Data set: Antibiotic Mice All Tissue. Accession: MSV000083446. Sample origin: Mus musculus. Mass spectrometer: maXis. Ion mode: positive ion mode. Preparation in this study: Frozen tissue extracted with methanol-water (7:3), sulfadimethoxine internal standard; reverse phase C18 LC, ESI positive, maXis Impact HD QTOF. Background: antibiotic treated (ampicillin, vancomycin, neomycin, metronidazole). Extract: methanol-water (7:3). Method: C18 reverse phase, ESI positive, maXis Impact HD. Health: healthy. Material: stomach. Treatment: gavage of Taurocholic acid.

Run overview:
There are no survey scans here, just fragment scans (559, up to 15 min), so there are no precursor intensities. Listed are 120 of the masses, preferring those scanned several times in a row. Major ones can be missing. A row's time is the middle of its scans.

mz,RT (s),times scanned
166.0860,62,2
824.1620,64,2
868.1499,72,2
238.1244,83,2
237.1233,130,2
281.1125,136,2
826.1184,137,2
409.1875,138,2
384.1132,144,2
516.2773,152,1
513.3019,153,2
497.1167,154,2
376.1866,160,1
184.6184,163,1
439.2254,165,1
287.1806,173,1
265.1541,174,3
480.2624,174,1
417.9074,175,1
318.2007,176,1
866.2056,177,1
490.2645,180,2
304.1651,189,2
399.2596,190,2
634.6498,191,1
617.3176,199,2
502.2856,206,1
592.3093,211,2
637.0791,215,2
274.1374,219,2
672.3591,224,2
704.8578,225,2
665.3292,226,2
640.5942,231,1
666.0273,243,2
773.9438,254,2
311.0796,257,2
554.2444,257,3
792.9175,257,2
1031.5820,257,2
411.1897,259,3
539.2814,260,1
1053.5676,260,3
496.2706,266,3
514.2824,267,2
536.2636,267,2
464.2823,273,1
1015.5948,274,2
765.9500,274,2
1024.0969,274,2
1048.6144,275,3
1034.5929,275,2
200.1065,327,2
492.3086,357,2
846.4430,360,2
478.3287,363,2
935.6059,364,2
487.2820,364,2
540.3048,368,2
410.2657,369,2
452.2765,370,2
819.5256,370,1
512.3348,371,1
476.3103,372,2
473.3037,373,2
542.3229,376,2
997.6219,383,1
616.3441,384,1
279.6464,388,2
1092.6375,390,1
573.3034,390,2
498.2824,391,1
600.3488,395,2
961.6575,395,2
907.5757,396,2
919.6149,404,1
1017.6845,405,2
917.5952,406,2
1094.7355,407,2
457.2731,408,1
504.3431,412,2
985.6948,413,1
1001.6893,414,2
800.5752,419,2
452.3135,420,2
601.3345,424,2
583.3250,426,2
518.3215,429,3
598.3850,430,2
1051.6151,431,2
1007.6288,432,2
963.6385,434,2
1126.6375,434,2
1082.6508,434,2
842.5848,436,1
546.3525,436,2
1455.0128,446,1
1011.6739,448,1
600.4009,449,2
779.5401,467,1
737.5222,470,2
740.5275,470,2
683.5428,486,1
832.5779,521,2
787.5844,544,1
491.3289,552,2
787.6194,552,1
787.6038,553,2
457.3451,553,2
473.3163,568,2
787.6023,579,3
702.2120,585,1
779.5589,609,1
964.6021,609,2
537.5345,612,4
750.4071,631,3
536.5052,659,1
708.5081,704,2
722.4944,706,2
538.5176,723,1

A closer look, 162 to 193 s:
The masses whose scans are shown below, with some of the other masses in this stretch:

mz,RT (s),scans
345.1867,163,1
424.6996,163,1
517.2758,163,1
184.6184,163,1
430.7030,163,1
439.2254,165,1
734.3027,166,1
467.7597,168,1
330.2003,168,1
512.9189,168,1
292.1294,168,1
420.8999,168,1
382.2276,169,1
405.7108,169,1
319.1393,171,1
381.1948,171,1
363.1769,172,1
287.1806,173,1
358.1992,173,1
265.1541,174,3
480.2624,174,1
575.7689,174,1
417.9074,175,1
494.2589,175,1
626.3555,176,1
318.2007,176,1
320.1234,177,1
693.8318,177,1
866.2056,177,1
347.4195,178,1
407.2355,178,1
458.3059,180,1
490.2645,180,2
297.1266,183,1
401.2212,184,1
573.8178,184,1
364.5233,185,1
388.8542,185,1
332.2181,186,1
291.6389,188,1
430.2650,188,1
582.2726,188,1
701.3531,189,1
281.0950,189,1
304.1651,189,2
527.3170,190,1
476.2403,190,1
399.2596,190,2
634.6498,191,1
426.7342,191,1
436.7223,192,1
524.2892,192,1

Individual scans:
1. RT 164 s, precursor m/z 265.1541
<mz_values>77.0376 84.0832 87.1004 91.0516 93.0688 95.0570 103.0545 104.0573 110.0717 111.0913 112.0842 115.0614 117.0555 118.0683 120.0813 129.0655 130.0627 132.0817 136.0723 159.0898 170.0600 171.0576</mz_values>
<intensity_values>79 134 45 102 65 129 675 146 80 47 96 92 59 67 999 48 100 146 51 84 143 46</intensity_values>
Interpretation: C14H21N2O3+; most likely C14H20N2O3 as [M+H]+. No structure assigned.
Annotated peaks: 77.0376 C6H5+; 93.0688 C7H9+; 103.0545 C8H7+; 111.0913 C6H11N2+; 117.0555 C5H9O3+; 120.0813 C8H10N+; 129.0655 C5H9N2O2+; 132.0817 C9H10N+; 159.0898 C10H11N2+; 170.0600 C11H8NO+
Possible structures for C14H20N2O3 [M+H]+ (probability): 0.08 CC(C)NCC(=O)NC(Cc1ccccc1)C(=O)O; 0.05 Valylphenylalanine, CC(C)C(N)C(=O)NC(Cc1ccccc1)C(=O)O; 0.05 Phenylalanylvaline, CC(C)C(NC(=O)C(N)Cc1ccccc1)C(=O)O; 0.82 something else

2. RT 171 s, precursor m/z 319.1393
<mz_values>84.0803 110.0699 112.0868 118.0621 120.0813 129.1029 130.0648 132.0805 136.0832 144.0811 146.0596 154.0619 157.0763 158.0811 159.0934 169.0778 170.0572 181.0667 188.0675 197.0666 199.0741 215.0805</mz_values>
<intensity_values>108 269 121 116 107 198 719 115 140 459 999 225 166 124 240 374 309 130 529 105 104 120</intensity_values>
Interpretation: Tentative composition C15H19N4O4+.
Annotated peaks: 84.0803 C5H10N+; 110.0699 C5H8N3+; 112.0868 C5H10N3+; 120.0813 C8H10N+; 129.1029 C6H13N2O+; 130.0648 C9H8N+; 132.0805 C9H10N+; 144.0811 C10H10N+; 146.0596 C9H8NO+; 157.0763 C10H9N2+; 158.0811 C7H12NO3+; 188.0675 C6H10N3O4+; 197.0666 C7H9N4O3+; 199.0741 C13H11O2+; 215.0805 C12H11N2O2+
Possible structures for C15H18N4O4 [M+H]+ (probability): 0.07 NCC(=O)NCC(=O)NC(Cc1c[nH]c2ccccc12)C(=O)O; 0.07 Asn-Trp, NC(=O)CC(N)C(=O)NC(Cc1c[nH]c2ccccc12)C(=O)O; 0.05 CC(NC(N)=O)C(=O)NC(Cc1c[nH]c2ccccc12)C(=O)O (in silico); 0.05 NCC(=O)NC(Cc1c[nH]c2ccccc12)C(=O)NCC(=O)O; 0.76 something else

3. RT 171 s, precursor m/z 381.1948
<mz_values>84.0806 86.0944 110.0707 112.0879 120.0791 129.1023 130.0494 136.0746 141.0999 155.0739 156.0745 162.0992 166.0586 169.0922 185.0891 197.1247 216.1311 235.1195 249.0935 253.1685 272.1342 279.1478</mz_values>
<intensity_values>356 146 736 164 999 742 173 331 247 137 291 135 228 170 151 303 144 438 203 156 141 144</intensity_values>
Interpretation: By mass alone: 130.0494 C5H8NO3+, 84.0806 C5H10N+. Possible markers: 84.0806 (lysine or pipecolate immonium). No formula scored well. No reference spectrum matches.

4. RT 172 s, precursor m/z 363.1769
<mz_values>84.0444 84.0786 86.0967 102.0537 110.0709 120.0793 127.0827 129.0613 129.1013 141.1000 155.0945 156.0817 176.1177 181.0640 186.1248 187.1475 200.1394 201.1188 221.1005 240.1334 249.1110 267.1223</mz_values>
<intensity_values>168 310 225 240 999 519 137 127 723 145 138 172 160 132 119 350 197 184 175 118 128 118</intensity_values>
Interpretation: Tentatively Thyrotropin releasing hormone, NC(=O)C1CCCN1C(=O)C(Cc1cnc[nH]1)NC(=O)C1CCC(=O)N1 or a related isomer (C16H22N6O4, [M+H]+). This spectrum alone may not be enough to confirm it.
Annotated peaks: 84.0444 C4H6NO+; 86.0967 C5H12N+; 102.0537 C4H8NO2+; 110.0709 C5H8N3+; 120.0793 C8H10N+; 129.1013 C6H13N2O+; 156.0817 C11H10N+; 176.1177 C10H14N3+; 200.1394 C9H18N3O2+; 240.1334 C11H18N3O3+; 267.1223 C15H15N4O+
Possible structures for C16H22N6O4 [M+H]+ (probability): 0.41 Thyrotropin releasing hormone, NC(=O)C1CCCN1C(=O)C(Cc1cnc[nH]1)NC(=O)C1CCC(=O)N1; 0.59 something else

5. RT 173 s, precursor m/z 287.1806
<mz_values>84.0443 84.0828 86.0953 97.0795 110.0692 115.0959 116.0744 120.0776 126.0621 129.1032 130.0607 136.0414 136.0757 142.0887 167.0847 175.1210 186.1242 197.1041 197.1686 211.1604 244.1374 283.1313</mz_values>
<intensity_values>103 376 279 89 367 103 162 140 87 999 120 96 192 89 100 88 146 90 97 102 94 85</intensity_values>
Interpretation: By mass alone: 129.1032 C6H13N2O+, 86.0953 C5H12N+, 84.0443 C4H6NO+. Possible markers: 86.0953 (leucine or isoleucine immonium). No formula scored well. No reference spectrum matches.

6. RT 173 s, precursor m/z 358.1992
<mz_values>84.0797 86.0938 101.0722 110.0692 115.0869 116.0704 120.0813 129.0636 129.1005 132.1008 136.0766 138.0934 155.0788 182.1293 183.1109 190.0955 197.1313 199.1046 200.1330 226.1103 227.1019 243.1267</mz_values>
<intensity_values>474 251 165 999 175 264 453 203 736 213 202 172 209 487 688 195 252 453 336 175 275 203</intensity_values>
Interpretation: Tentative composition C16H28N3O6+. This spectrum alone may not be enough to confirm it.
Annotated peaks: 84.0797 C5H10N+; 115.0869 C5H11N2O+; 116.0704 C5H10NO2+; 120.0813 C8H10N+; 129.1005 C6H13N2O+; 132.1008 C6H14NO2+; 136.0766 C8H10NO+; 182.1293 C9H16N3O+; 183.1109 C9H15N2O2+; 190.0955 C10H12N3O+; 197.1313 C15H17+; 227.1019 C10H15N2O4+

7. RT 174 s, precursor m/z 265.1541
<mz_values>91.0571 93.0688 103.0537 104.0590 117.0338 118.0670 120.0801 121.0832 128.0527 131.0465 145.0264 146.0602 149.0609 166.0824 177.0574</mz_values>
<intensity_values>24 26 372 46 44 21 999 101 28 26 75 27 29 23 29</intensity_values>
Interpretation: [M+H]+ of C14H20N2O3; probably Phenylalanylvaline, CC(C)C(NC(=O)C(N)Cc1ccccc1)C(=O)O or a near isomer. Likely class: Carboxylic acids and derivatives.
Annotated peaks: 103.0537 C8H7+; 117.0338 C8H5O+; 120.0801 C8H10N+

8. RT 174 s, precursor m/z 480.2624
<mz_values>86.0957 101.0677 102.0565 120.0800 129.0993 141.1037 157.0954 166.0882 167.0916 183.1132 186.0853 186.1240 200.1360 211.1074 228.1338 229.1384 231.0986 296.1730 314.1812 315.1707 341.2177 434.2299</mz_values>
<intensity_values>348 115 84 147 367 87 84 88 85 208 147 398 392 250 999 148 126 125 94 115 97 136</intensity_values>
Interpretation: By mass alone: 86.0957 C5H12N+. Possible markers: 86.0957 (leucine or isoleucine immonium). No formula scored well. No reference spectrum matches.

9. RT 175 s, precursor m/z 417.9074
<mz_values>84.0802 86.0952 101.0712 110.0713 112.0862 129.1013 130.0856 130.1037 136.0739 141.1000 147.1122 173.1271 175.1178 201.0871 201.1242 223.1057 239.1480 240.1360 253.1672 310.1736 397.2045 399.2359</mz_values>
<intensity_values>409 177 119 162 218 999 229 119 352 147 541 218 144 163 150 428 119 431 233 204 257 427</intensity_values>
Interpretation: By mass alone: 101.0712 C4H9N2O+, 86.0952 C5H12N+, 84.0802 C5H10N+. Possible markers: 86.0952 (leucine or isoleucine immonium), 84.0802 (lysine or pipecolate immonium). No formula scored well. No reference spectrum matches.

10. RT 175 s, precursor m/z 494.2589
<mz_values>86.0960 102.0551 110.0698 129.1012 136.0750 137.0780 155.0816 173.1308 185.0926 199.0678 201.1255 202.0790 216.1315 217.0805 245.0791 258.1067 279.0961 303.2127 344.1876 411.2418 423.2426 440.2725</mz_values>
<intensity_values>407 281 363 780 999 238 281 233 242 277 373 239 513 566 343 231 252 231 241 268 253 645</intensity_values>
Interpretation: By mass alone: 102.0551 C4H8NO2+, 86.0960 C5H12N+. No formula scored well. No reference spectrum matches.

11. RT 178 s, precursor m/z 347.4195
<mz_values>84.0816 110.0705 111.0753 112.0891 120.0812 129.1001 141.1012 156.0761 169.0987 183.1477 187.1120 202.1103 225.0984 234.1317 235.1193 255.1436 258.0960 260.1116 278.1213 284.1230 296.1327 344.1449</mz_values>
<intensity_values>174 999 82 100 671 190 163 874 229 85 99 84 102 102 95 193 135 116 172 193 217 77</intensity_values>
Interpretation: By mass alone: 120.0812 C8H10N+, 84.0816 C5H10N+. Possible markers: 120.0812 (phenylalanine immonium), 84.0816 (lysine or pipecolate immonium). No formula scored well. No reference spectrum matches.

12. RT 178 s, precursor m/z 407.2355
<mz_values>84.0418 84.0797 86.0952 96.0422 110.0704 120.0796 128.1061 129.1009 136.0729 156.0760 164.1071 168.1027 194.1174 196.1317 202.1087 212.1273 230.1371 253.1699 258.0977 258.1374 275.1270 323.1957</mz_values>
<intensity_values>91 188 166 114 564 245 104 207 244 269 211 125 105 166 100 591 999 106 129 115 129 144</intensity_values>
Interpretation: By mass alone: 86.0952 C5H12N+, 84.0797 C5H10N+. Possible markers: 86.0952 (leucine or isoleucine immonium), 84.0797 (lysine or pipecolate immonium). No formula scored well. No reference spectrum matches.

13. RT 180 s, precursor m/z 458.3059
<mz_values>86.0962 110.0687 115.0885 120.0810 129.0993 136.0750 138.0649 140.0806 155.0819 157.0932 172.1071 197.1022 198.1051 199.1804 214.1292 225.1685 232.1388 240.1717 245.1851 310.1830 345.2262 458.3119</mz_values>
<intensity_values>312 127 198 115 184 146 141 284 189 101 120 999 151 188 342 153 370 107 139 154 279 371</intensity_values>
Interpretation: By mass alone: 120.0810 C8H10N+, 86.0962 C5H12N+. Possible markers: 86.0962 (leucine or isoleucine immonium). No formula scored well. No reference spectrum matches.

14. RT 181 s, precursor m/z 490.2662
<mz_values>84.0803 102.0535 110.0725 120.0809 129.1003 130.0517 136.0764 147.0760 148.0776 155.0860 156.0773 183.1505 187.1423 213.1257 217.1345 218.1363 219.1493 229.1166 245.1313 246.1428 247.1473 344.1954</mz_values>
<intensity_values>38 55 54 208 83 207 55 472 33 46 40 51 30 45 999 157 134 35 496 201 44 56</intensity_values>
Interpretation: C24H36N5O6+; most likely C24H35N5O6 as [M+H]+. No structure assigned. Likely class: Polypeptides.
Annotated peaks: 120.0809 C8H10N+; 136.0764 C8H10NO+; 147.0760 C5H11N2O3+; 155.0860 C12H11+; 213.1257 C15H17O+; 217.1345 C13H17N2O+; 219.1493 C13H19N2O+; 245.1313 C19H17+; 246.1428 C10H20N3O4+; 344.1954 C19H26N3O3+
Possible structures for C24H35N5O6 [M+H]+ (probability): 0.21 CC(C)C(NC(=O)C(Cc1ccccc1)NC(=O)C1CCCN1)C(=O)NC(CCC(N)=O)C(=O)O (in silico); 0.79 something else

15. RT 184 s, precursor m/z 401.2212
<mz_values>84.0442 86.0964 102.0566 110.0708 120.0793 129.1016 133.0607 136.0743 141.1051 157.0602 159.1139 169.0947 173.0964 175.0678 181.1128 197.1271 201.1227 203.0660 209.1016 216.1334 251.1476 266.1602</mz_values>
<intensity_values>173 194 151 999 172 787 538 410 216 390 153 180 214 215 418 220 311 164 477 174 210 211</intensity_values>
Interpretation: By mass alone: 86.0964 C5H12N+, 84.0442 C4H6NO+. Possible markers: 86.0964 (leucine or isoleucine immonium), 84.0442 (glutamate or glutamine fragment). No formula scored well. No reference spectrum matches.

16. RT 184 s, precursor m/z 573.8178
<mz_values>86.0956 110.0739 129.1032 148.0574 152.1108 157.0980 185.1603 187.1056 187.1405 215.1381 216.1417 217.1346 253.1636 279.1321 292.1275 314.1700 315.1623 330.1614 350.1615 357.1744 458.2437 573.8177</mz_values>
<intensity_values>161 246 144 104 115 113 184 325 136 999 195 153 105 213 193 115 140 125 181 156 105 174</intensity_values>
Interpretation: By mass alone: 129.1032 C6H13N2O+, 86.0956 C5H12N+. Possible markers: 86.0956 (leucine or isoleucine immonium). No formula scored well. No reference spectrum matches.

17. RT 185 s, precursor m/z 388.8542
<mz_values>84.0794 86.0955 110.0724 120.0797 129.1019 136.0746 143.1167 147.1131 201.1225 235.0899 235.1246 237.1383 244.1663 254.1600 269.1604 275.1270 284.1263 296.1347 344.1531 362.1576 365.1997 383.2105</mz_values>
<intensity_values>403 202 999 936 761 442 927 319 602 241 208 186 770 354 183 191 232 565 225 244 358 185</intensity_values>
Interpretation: By mass alone: 86.0955 C5H12N+, 84.0794 C5H10N+. Possible markers: 86.0955 (leucine or isoleucine immonium), 84.0794 (lysine or pipecolate immonium). No formula scored well. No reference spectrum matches.

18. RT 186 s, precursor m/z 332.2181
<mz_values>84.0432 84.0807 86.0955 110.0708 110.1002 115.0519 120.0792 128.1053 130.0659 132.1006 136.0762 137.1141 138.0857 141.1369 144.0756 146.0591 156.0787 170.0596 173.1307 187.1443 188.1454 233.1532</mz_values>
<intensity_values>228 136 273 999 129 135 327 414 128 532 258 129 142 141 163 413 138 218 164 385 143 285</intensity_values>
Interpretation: Tentative composition C15H30N3O5+. A better scan would help confirm this.
Annotated peaks: 84.0432 C4H6NO+; 84.0807 C5H10N+; 86.0955 C5H12N+; 110.0708 C5H8N3+; 120.0792 C8H10N+; 128.1053 C7H14NO+; 130.0659 C9H8N+; 132.1006 C6H14NO2+; 136.0762 C8H10NO+; 138.0857 C3H12N3O3+; 141.1369 C8H17N2+; 144.0756 C5H10N3O2+; 146.0591 C9H8NO+; 170.0596 C11H8NO+; 173.1307 C13H17+; 187.1443 C9H19N2O2+
Possible structures for C15H29N3O5 [M+H]+ (probability): 0.05 Ser-Leu-Leu, CC(C)CC(NC(=O)C(CC(C)C)NC(=O)C(N)CO)C(=O)O; 0.03 Ser-Leu-Ile, CCC(C)C(NC(=O)C(CC(C)C)NC(=O)C(N)CO)C(=O)O; 0.03 Ser-Ile-Ile, CCC(C)C(NC(=O)C(NC(=O)C(N)CO)C(C)CC)C(=O)O; 0.89 something else

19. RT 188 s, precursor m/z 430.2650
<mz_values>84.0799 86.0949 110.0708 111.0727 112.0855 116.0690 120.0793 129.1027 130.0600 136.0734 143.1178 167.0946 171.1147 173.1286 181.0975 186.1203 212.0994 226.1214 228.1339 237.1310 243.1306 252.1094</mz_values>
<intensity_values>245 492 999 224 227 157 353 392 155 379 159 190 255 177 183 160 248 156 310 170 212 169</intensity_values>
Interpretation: By mass alone: 116.0690 C5H10NO2+, 86.0949 C5H12N+, 84.0799 C5H10N+. Possible markers: 86.0949 (leucine or isoleucine immonium), 84.0799 (lysine or pipecolate immonium). No formula scored well. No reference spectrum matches.

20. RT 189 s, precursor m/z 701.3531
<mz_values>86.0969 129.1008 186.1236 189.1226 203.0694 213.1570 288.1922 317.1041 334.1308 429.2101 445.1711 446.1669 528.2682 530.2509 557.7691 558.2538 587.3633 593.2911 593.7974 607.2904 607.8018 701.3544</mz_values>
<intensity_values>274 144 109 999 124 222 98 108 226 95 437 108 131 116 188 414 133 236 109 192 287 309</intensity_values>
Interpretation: Ranked ion formulas (unconfirmed): C42H48F3N2O4+, score 0.84. Top candidate: [M+H]+ of C42H47F3N2O4. Assuming C42H48F3N2O4+: fragment formulas: 288.1922 C16H25F3N+, 213.1570 C9H20F3N2+, 189.1226 C8H17N2O3+, 129.1008 C6H13N2O+, 86.0969 C5H12N+. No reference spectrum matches.

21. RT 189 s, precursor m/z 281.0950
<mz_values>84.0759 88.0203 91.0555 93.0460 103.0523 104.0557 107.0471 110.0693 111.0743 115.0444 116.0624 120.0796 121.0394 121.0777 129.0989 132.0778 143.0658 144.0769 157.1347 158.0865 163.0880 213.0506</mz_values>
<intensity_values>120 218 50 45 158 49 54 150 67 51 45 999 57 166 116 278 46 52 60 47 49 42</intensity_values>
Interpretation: Tentatively 3-phenyl-2-(1,3-thiazolidine-4-carbonylamino)propanoic acid, O=C(O)C(Cc1ccccc1)NC(=O)C1CSCN1 or a related isomer (C13H16N2O3S, [M+H]+). Likely class: Carboxylic acids and derivatives. A better scan would help confirm this.
Annotated peaks: 88.0203 C3H6NS+; 120.0796 C8H10N+; 121.0394 C6H5N2O+

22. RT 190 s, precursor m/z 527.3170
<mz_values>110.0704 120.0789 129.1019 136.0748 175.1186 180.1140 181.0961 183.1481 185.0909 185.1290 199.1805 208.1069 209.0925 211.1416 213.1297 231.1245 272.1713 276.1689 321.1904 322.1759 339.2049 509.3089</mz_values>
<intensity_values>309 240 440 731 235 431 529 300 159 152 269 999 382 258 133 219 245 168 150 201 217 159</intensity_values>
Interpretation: Tentative composition C24H43N6O7+. This spectrum alone may not be enough to confirm it.
Annotated peaks: 110.0704 C5H8N3+; 129.1019 C6H13N2O+; 136.0748 C8H10NO+; 175.1186 C6H15N4O2+; 181.0961 C9H13N2O2+; 183.1481 C10H19N2O+; 185.0909 C8H13N2O3+; 185.1290 C9H17N2O2+; 199.1805 C11H23N2O+; 208.1069 C10H14N3O2+; 209.0925 C10H13N2O3+; 231.1245 C12H15N4O+; 272.1713 C11H22N5O3+; 276.1689 C15H22N3O2+; 322.1759 C16H24N3O4+; 509.3089 C24H41N6O6+ (loss of H2O)

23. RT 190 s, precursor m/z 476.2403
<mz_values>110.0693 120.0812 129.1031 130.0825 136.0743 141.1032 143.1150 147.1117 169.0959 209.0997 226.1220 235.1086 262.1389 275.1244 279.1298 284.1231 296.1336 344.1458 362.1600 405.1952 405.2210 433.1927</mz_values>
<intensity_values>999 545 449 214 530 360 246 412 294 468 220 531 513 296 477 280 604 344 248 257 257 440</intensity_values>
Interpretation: By mass alone: 147.1117 C6H15N2O2+, 141.1032 C7H13N2O+, 129.1031 C6H13N2O+, 120.0812 C8H10N+. Possible markers: 120.0812 (phenylalanine immonium). No formula scored well. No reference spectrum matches.

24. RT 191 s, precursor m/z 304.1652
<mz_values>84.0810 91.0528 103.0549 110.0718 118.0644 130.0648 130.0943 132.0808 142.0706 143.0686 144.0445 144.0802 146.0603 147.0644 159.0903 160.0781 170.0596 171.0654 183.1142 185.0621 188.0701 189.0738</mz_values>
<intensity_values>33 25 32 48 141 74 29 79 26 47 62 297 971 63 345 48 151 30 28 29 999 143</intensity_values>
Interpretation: Tentatively Val-trp, CC(C)C(N)C(=O)NC(Cc1c[nH]c2ccccc12)C(=O)O or a related isomer (C16H21N3O3, [M+H]+). Likely class: Carboxylic acids and derivatives.
Annotated peaks: 110.0718 C5H8N3+; 118.0644 C8H8N+; 130.0648 C9H8N+; 132.0808 C9H10N+; 144.0445 C9H6NO+; 144.0802 C10H10N+; 146.0603 C9H8NO+; 159.0903 C10H11N2+; 170.0596 C11H8NO+; 188.0701 C11H10NO2+

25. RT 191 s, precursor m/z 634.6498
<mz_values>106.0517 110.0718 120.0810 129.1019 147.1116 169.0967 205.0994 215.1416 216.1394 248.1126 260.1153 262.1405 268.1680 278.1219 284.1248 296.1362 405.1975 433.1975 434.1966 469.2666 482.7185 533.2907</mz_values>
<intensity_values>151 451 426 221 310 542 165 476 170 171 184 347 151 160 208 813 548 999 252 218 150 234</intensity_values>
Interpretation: By mass alone: 147.1116 C6H15N2O2+, 120.0810 C8H10N+. Possible markers: 120.0810 (phenylalanine immonium). No formula scored well. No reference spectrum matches.

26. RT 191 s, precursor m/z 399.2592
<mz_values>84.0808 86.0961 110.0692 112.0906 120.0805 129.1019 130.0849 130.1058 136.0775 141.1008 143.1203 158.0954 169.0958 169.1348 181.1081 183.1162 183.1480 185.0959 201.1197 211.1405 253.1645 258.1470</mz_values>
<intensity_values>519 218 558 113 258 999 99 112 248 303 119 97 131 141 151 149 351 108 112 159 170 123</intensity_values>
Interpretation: By mass alone: 120.0805 C8H10N+, 86.0961 C5H12N+, 84.0808 C5H10N+. Possible markers: 120.0805 (phenylalanine immonium), 86.0961 (leucine or isoleucine immonium), 84.0808 (lysine or pipecolate immonium). No formula scored well. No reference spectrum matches.

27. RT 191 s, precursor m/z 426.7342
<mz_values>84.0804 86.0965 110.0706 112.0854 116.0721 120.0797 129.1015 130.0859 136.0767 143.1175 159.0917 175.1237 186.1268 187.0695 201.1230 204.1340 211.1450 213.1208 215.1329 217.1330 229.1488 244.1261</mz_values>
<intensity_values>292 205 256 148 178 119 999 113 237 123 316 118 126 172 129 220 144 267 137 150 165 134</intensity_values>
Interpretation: By mass alone: 86.0965 C5H12N+, 84.0804 C5H10N+. Possible markers: 86.0965 (leucine or isoleucine immonium), 84.0804 (lysine or pipecolate immonium). No formula scored well. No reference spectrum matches.

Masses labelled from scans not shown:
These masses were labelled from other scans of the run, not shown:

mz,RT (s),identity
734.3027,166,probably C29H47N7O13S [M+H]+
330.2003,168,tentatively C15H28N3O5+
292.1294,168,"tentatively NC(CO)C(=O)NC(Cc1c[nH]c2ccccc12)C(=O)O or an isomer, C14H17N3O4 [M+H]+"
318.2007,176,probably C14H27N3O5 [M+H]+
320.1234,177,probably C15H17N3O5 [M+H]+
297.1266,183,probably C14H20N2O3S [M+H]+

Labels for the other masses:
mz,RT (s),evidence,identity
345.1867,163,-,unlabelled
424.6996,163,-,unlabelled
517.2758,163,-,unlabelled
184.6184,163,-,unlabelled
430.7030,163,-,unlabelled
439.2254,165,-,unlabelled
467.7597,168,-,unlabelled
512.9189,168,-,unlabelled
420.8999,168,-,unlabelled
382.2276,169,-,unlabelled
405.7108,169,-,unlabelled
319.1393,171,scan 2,tentatively C15H19N4O4+
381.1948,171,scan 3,unlabelled
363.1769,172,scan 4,"tentatively Thyrotropin releasing hormone or an isomer, C16H22N6O4 [M+H]+"
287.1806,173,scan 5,unlabelled
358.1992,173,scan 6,tentatively C16H28N3O6+
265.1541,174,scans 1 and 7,"likely Phenylalanylvaline or an isomer, C14H20N2O3 [M+H]+"
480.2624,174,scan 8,unlabelled
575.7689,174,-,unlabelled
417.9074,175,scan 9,unlabelled
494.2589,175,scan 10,unlabelled
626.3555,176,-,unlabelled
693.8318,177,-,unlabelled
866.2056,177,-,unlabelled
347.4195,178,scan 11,unlabelled
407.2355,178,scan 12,unlabelled
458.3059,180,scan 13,unlabelled
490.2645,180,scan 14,probably C24H35N5O6 [M+H]+
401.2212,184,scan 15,unlabelled
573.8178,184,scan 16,unlabelled
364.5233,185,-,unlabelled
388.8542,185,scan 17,unlabelled
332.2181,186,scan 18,tentatively C15H30N3O5+
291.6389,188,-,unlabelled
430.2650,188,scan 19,unlabelled
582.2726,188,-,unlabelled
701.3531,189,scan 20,unlabelled
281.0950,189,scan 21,"tentatively 3-phenyl-2-(1,3-thiazolidine-4-carbonylamino)propanoic acid or an isomer, C13H16N2O3S [M+H]+"
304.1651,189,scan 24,"tentatively Val-trp or an isomer, C16H21N3O3 [M+H]+"
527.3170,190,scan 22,tentatively C24H43N6O7+
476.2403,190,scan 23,unlabelled
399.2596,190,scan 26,unlabelled
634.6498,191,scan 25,unlabelled
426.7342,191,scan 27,unlabelled
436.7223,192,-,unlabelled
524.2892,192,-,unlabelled